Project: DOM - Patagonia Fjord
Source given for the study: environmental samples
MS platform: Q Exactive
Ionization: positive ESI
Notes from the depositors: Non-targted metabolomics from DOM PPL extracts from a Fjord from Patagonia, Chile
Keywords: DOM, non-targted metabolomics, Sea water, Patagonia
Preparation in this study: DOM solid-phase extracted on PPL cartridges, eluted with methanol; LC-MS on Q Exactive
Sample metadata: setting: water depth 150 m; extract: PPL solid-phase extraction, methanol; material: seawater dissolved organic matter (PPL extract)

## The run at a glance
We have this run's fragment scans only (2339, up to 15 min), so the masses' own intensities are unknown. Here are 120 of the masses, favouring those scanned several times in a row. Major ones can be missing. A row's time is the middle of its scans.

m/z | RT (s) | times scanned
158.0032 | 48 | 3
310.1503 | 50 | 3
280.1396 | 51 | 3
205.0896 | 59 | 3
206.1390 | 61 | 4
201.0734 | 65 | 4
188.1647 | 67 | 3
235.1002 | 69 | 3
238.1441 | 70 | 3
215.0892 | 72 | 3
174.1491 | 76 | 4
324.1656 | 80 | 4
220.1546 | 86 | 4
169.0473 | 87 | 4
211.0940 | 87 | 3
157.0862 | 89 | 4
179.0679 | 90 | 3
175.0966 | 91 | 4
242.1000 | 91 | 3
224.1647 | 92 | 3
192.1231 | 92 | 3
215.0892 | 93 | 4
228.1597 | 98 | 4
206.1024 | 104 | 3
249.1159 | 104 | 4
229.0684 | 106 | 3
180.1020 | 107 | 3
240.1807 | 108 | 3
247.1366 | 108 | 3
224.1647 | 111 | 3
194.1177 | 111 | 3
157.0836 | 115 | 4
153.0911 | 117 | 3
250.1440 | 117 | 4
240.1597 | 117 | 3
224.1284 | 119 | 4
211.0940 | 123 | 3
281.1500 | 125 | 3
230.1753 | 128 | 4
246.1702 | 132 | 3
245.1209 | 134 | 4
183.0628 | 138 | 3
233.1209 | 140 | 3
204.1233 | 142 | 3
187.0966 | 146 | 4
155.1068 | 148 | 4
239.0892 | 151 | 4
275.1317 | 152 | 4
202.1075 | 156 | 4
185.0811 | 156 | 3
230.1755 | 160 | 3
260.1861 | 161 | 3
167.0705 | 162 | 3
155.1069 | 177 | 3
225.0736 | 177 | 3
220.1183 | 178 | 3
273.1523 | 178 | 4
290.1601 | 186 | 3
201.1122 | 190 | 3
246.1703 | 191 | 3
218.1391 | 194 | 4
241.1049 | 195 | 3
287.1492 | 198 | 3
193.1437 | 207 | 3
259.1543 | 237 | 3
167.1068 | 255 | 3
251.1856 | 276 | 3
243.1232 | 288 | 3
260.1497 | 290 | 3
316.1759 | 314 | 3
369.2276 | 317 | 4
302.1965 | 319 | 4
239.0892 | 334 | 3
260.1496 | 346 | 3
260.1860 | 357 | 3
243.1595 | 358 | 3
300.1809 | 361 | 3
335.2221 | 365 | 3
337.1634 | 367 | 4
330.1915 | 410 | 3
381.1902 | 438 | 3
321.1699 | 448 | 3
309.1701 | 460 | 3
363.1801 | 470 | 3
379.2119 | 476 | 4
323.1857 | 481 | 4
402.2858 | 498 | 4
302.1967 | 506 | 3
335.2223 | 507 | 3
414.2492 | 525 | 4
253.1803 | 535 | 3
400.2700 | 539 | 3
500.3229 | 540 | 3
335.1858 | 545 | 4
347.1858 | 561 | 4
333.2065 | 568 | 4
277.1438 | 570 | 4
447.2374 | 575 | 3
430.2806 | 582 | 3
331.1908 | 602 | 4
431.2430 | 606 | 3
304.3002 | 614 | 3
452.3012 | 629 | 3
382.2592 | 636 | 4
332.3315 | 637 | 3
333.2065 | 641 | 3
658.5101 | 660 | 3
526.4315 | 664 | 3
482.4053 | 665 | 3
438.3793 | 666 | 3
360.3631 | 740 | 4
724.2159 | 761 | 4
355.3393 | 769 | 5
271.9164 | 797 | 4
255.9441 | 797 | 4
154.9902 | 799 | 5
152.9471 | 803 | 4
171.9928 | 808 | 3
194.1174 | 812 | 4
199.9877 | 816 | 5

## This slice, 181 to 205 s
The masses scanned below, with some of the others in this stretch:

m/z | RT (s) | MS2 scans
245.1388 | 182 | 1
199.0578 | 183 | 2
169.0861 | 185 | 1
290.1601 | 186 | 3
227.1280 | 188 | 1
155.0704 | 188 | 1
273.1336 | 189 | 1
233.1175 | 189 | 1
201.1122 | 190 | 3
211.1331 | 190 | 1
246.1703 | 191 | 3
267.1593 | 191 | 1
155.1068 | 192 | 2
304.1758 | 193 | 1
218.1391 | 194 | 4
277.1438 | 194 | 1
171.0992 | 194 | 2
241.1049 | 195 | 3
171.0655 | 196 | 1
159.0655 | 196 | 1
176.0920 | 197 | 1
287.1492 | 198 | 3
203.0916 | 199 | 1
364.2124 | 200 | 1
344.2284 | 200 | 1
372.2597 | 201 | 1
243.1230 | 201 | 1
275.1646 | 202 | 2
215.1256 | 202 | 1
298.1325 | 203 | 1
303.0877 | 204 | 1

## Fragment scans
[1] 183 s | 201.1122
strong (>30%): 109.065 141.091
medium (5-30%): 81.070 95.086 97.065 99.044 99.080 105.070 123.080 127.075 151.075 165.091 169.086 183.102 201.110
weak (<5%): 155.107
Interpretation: Likely formula C10H16O4 ([M+H]+, ion C10H17O4+). (p = 0.86).
Peak assignments: 81.070: C6H9+; 95.086: C7H11+; 97.065: C6H9O+; 99.044: C5H7O2+; 99.080: C6H11O+; 105.070: C8H9+; 109.065: C7H9O+; 127.075: C7H11O2+; 141.091: C8H13O2+; 151.075: C9H11O2+; 155.107: C9H15O2+; 169.086: C9H13O3+; 183.102: C10H15O3+; 201.110: C10H17O4+ (precursor)

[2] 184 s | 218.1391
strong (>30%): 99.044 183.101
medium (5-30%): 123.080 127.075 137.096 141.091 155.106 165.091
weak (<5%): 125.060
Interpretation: Elutes with scan 1, and together they fit one molecule, C10H16O4, as [M+H]+ there and [M+NH4]+ here. The ion is then C10H20NO4+.
Peak assignments: 99.044: C5H7O2+; 127.075: C7H11O2+; 137.096: C9H13O+; 141.091: C8H13O2+; 155.106: C9H15O2+; 183.101: C10H15O3+
Possible structures for C10H16O4 [M+NH4]+ (probability): 6,9-dioxo-decanoic acid, CC(=O)CCC(=O)CCCCC(=O)O: 22%; not listed: 78%

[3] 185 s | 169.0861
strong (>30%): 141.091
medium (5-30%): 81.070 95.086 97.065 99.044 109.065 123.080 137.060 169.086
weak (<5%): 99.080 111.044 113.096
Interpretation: The ion is C9H13O3+. (p = 1.00).
Peak assignments: 81.070: C6H9+; 95.086: C7H11+; 97.065: C6H9O+; 99.044: C5H7O2+; 99.080: C6H11O+; 109.065: C7H9O+; 111.044: C6H7O2+; 113.096: C7H13O+; 137.060: C8H9O2+; 141.091: C8H13O2+; 169.086: C9H13O3+ (precursor)

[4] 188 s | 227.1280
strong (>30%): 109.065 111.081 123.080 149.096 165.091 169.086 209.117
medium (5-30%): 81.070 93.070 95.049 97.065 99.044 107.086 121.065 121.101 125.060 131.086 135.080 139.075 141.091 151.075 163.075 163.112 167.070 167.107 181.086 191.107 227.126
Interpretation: The ion is C12H19O4+. (p = 1.00).
Peak assignments: 81.070: C6H9+; 93.070: C7H9+; 95.049: C6H7O+; 97.065: C6H9O+; 99.044: C5H7O2+; 107.086: C8H11+; 109.065: C7H9O+; 111.081: C7H11O+; 131.086: C10H11+; 139.075: C8H11O2+; 141.091: C8H13O2+; 151.075: C9H11O2+; 163.075: C10H11O2+; 163.112: C11H15O+; 167.070: C9H11O3+; 167.107: C10H15O2+; 169.086: C9H13O3+; 181.086: C10H13O3+; 191.107: C12H15O2+; 209.117: C12H17O3+; 227.126: C12H19O4+ (precursor)

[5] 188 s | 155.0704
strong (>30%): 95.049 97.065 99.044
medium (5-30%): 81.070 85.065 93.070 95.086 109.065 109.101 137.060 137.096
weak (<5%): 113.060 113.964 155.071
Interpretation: The ion is C8H11O3+. (p = 1.00).
Peak assignments: 81.070: C6H9+; 85.065: C5H9O+; 93.070: C7H9+; 95.049: C6H7O+; 97.065: C6H9O+; 99.044: C5H7O2+; 109.065: C7H9O+; 113.060: C6H9O2+; 137.060: C8H9O2+; 155.071: C8H11O3+ (precursor)

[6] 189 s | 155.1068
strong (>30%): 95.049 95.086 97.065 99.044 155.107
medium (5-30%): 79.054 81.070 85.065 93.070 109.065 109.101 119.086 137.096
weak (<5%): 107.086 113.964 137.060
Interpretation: The ion is C9H15O2+. (p = 1.00).
Peak assignments: 79.054: C6H7+; 81.070: C6H9+; 85.065: C5H9O+; 93.070: C7H9+; 95.049: C6H7O+; 95.086: C7H11+; 97.065: C6H9O+; 99.044: C5H7O2+; 107.086: C8H11+; 109.065: C7H9O+; 109.101: C8H13+; 119.086: C9H11+; 137.096: C9H13O+; 155.107: C9H15O2+ (precursor)

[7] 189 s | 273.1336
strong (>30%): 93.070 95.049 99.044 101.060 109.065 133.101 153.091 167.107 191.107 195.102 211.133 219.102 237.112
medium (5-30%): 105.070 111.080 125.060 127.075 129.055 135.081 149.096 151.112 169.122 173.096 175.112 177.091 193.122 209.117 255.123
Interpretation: The ion is C13H21O6+. (p = 0.99).
Peak assignments: 93.070: C7H9+; 95.049: C6H7O+; 99.044: C5H7O2+; 101.060: C5H9O2+; 105.070: C8H9+; 109.065: C7H9O+; 111.080: C7H11O+; 127.075: C7H11O2+; 129.055: C6H9O3+; 151.112: C10H15O+; 153.091: C9H13O2+; 167.107: C10H15O2+; 169.122: C10H17O2+; 173.096: C12H13O+; 175.112: C12H15O+; 177.091: C11H13O2+; 191.107: C12H15O2+; 193.122: C12H17O2+; 195.102: C11H15O3+; 209.117: C12H17O3+; 211.133: C12H19O3+; 219.102: C13H15O3+; 237.112: C13H17O4+; 255.123: C13H19O5+

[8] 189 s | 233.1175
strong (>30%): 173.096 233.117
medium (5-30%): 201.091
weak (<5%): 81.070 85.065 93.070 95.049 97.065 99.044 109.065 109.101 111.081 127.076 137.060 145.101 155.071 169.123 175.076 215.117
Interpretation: The ion is C14H17O3+. (p = 0.99).
Peak assignments: 81.070: C6H9+; 85.065: C5H9O+; 93.070: C7H9+; 95.049: C6H7O+; 97.065: C6H9O+; 99.044: C5H7O2+; 109.065: C7H9O+; 109.101: C8H13+; 111.081: C7H11O+; 127.076: C7H11O2+; 137.060: C8H9O2+; 155.071: C8H11O3+; 173.096: C12H13O+; 175.076: C11H11O2+; 201.091: C13H13O2+; 233.117: C14H17O3+ (precursor)

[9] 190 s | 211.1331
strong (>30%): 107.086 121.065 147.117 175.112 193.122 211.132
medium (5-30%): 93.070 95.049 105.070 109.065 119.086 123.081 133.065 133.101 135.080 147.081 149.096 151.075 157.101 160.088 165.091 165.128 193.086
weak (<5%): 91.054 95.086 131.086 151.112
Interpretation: The ion is C12H19O3+. (p = 1.00).
Peak assignments: 91.054: C7H7+; 93.070: C7H9+; 95.049: C6H7O+; 95.086: C7H11+; 105.070: C8H9+; 107.086: C8H11+; 109.065: C7H9O+; 119.086: C9H11+; 131.086: C10H11+; 133.065: C9H9O+; 147.081: C10H11O+; 147.117: C11H15+; 151.075: C9H11O2+; 151.112: C10H15O+; 157.101: C12H13+; 165.128: C11H17O+; 175.112: C12H15O+; 193.122: C12H17O2+; 211.132: C12H19O3+ (precursor)

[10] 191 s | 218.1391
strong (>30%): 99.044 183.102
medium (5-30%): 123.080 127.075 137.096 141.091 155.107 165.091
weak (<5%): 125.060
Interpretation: Comes out with scan 1, and together they fit one molecule, C10H16O4, as [M+H]+ there and [M+NH4]+ here. So this ion is probably C10H20NO4+.
Peak assignments: 99.044: C5H7O2+; 127.075: C7H11O2+; 137.096: C9H13O+; 141.091: C8H13O2+; 155.107: C9H15O2+; 183.102: C10H15O3+
Possible structures for C10H16O4 [M+NH4]+ (probability): 6,9-dioxo-decanoic acid, CC(=O)CCC(=O)CCCCC(=O)O: 22%; not listed: 78%

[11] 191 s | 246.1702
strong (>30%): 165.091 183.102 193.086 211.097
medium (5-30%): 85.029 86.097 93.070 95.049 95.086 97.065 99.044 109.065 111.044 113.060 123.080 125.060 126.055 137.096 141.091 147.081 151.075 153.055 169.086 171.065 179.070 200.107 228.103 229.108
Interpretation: The ion is C12H24NO4+. (p = 0.97).
Peak assignments: 85.029: C4H5O2+; 93.070: C7H9+; 95.049: C6H7O+; 95.086: C7H11+; 97.065: C6H9O+; 99.044: C5H7O2+; 109.065: C7H9O+; 111.044: C6H7O2+; 113.060: C6H9O2+; 137.096: C9H13O+; 141.091: C8H13O2+; 147.081: C10H11O+; 151.075: C9H11O2+; 169.086: C9H13O3+; 183.102: C10H15O3+

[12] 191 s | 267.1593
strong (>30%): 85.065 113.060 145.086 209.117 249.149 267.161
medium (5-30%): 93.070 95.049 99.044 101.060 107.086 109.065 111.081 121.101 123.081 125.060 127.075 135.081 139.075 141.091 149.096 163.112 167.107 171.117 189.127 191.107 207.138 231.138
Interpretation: The ion is C15H23O4+. (p = 1.00).
Peak assignments: 85.065: C5H9O+; 93.070: C7H9+; 95.049: C6H7O+; 99.044: C5H7O2+; 101.060: C5H9O2+; 107.086: C8H11+; 109.065: C7H9O+; 111.081: C7H11O+; 113.060: C6H9O2+; 127.075: C7H11O2+; 139.075: C8H11O2+; 141.091: C8H13O2+; 163.112: C11H15O+; 167.107: C10H15O2+; 171.117: C13H15+; 189.127: C13H17O+; 191.107: C12H15O2+; 207.138: C13H19O2+; 209.117: C12H17O3+; 231.138: C15H19O2+; 249.149: C15H21O3+; 267.161: C15H23O4+ (precursor)

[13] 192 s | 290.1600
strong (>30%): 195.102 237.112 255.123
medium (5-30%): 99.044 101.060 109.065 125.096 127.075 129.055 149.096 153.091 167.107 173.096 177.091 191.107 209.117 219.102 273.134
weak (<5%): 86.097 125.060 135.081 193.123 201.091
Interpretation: The ion is C13H24NO6+. (p = 1.00).
Peak assignments: 99.044: C5H7O2+; 101.060: C5H9O2+; 109.065: C7H9O+; 125.096: C8H13O+; 127.075: C7H11O2+; 129.055: C6H9O3+; 153.091: C9H13O2+; 167.107: C10H15O2+; 173.096: C12H13O+; 177.091: C11H13O2+; 191.107: C12H15O2+; 193.123: C12H17O2+; 195.102: C11H15O3+; 201.091: C13H13O2+; 209.117: C12H17O3+; 219.102: C13H15O3+; 237.112: C13H17O4+; 255.123: C13H19O5+; 273.134: C13H21O6+

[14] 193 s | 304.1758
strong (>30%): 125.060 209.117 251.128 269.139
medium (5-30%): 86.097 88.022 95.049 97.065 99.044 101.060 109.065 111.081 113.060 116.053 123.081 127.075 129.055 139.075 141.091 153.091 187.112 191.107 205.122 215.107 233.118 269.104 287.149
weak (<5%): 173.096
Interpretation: The ion is C14H26NO6+. (p = 1.00).
Peak assignments: 95.049: C6H7O+; 97.065: C6H9O+; 99.044: C5H7O2+; 101.060: C5H9O2+; 109.065: C7H9O+; 111.081: C7H11O+; 113.060: C6H9O2+; 127.075: C7H11O2+; 129.055: C6H9O3+; 139.075: C8H11O2+; 141.091: C8H13O2+; 153.091: C9H13O2+; 173.096: C12H13O+; 187.112: C13H15O+; 191.107: C12H15O2+; 205.122: C13H17O2+; 209.117: C12H17O3+; 215.107: C14H15O2+; 233.118: C14H17O3+; 251.128: C14H19O4+; 269.139: C14H21O5+; 287.149: C14H23O6+

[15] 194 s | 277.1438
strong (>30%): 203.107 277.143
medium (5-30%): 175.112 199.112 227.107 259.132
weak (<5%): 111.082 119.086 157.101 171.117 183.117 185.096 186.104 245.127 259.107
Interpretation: The ion is C16H21O4+. (p = 0.99).
Peak assignments: 119.086: C9H11+; 157.101: C12H13+; 171.117: C13H15+; 175.112: C12H15O+; 183.117: C14H15+; 185.096: C13H13O+; 199.112: C14H15O+; 203.107: C13H15O2+; 227.107: C15H15O2+; 259.132: C16H19O3+; 277.143: C16H21O4+ (precursor)

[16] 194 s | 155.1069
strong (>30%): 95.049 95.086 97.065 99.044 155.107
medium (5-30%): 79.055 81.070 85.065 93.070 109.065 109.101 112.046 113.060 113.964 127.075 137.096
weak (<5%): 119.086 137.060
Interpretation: The ion is C9H15O2+. May be an in-source fragment. (p = 1.00).
Peak assignments: 79.055: C6H7+; 81.070: C6H9+; 85.065: C5H9O+; 93.070: C7H9+; 95.049: C6H7O+; 95.086: C7H11+; 97.065: C6H9O+; 99.044: C5H7O2+; 109.065: C7H9O+; 109.101: C8H13+; 113.060: C6H9O2+; 119.086: C9H11+; 127.075: C7H11O2+; 137.096: C9H13O+; 155.107: C9H15O2+ (precursor)

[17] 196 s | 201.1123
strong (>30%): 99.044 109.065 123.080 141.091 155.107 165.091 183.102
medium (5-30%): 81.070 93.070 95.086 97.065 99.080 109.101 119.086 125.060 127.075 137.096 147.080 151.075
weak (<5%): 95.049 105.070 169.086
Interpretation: Likely formula C10H16O4 ([M+H]+, ion C10H17O4+). (p = 0.92).
Peak assignments: 81.070: C6H9+; 93.070: C7H9+; 95.049: C6H7O+; 95.086: C7H11+; 97.065: C6H9O+; 99.044: C5H7O2+; 99.080: C6H11O+; 105.070: C8H9+; 109.065: C7H9O+; 109.101: C8H13+; 119.086: C9H11+; 127.075: C7H11O2+; 137.096: C9H13O+; 141.091: C8H13O2+; 147.080: C10H11O+; 151.075: C9H11O2+; 155.107: C9H15O2+; 169.086: C9H13O3+; 183.102: C10H15O3+
Possible structures for C10H16O4 [M+H]+ (probability): 6,9-dioxo-decanoic acid, CC(=O)CCC(=O)CCCCC(=O)O: 31%; not listed: 69%

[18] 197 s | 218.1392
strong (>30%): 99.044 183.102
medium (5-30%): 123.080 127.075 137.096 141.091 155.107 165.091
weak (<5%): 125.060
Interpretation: This mass peaks at the same time as that of scan 1, and the two masses fit one molecule, C10H16O4, as [M+H]+ there and [M+NH4]+ here. So this ion is probably C10H20NO4+.
Peak assignments: 99.044: C5H7O2+; 127.075: C7H11O2+; 137.096: C9H13O+; 141.091: C8H13O2+; 155.107: C9H15O2+; 183.102: C10H15O3+

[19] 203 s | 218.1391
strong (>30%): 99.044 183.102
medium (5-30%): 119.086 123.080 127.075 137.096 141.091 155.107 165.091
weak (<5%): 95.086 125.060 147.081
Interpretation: This mass peaks at the same time as that of scan 1, and the two masses fit one molecule, C10H16O4, as [M+H]+ there and [M+NH4]+ here. So this ion is probably C10H20NO4+.
Peak assignments: 95.086: C7H11+; 99.044: C5H7O2+; 119.086: C9H11+; 127.075: C7H11O2+; 137.096: C9H13O+; 141.091: C8H13O2+; 147.081: C10H11O+; 155.107: C9H15O2+; 183.102: C10H15O3+
Possible structures for C10H16O4 [M+NH4]+ (probability): 6,9-dioxo-decanoic acid, CC(=O)CCC(=O)CCCCC(=O)O: 22%; not listed: 78%

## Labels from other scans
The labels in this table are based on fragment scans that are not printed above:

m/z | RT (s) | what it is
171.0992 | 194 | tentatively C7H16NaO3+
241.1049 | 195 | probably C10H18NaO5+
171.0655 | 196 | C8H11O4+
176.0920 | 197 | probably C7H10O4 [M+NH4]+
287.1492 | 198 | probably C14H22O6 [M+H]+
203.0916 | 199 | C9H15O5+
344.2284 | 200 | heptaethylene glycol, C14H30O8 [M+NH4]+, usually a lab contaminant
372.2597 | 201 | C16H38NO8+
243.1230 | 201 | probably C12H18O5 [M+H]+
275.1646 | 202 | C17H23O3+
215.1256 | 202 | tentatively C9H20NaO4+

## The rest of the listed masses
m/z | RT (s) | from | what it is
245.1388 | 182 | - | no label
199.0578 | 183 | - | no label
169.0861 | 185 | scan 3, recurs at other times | C9H13O3+ (perhaps background, or a peak's tail)
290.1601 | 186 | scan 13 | C13H24NO6+
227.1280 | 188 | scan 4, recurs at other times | C12H19O4+ (perhaps background, or a peak's tail)
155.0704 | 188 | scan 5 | C8H11O3+
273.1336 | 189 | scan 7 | C13H21O6+
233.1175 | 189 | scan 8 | C14H17O3+
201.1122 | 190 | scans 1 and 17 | probably C10H16O4 [M+H]+
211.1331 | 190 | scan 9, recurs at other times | C12H19O3+ (perhaps background, or a peak's tail)
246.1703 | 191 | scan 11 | C12H24NO4+
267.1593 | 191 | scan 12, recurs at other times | C15H23O4+ (perhaps background, or a peak's tail)
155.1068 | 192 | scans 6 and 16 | C9H15O2+
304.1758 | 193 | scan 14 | C14H26NO6+
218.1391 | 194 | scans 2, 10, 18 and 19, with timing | probably [M+NH4]+ of the molecule that gives 201.1122 (C10H16O4)
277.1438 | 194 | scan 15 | C16H21O4+
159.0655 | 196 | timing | probably [M+H]+ of the molecule that gives 176.0920 (C7H10O4)
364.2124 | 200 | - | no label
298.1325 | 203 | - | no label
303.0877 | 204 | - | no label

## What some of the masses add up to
- At 190 s, 2 masses probably come from one molecule, C10H16O4: 201.1122 [M+H]+ and 218.1391 [M+NH4]+.
- At 197 s, 2 masses probably come from one molecule, C7H10O4: 176.0920 [M+NH4]+ and 159.0655 [M+H]+.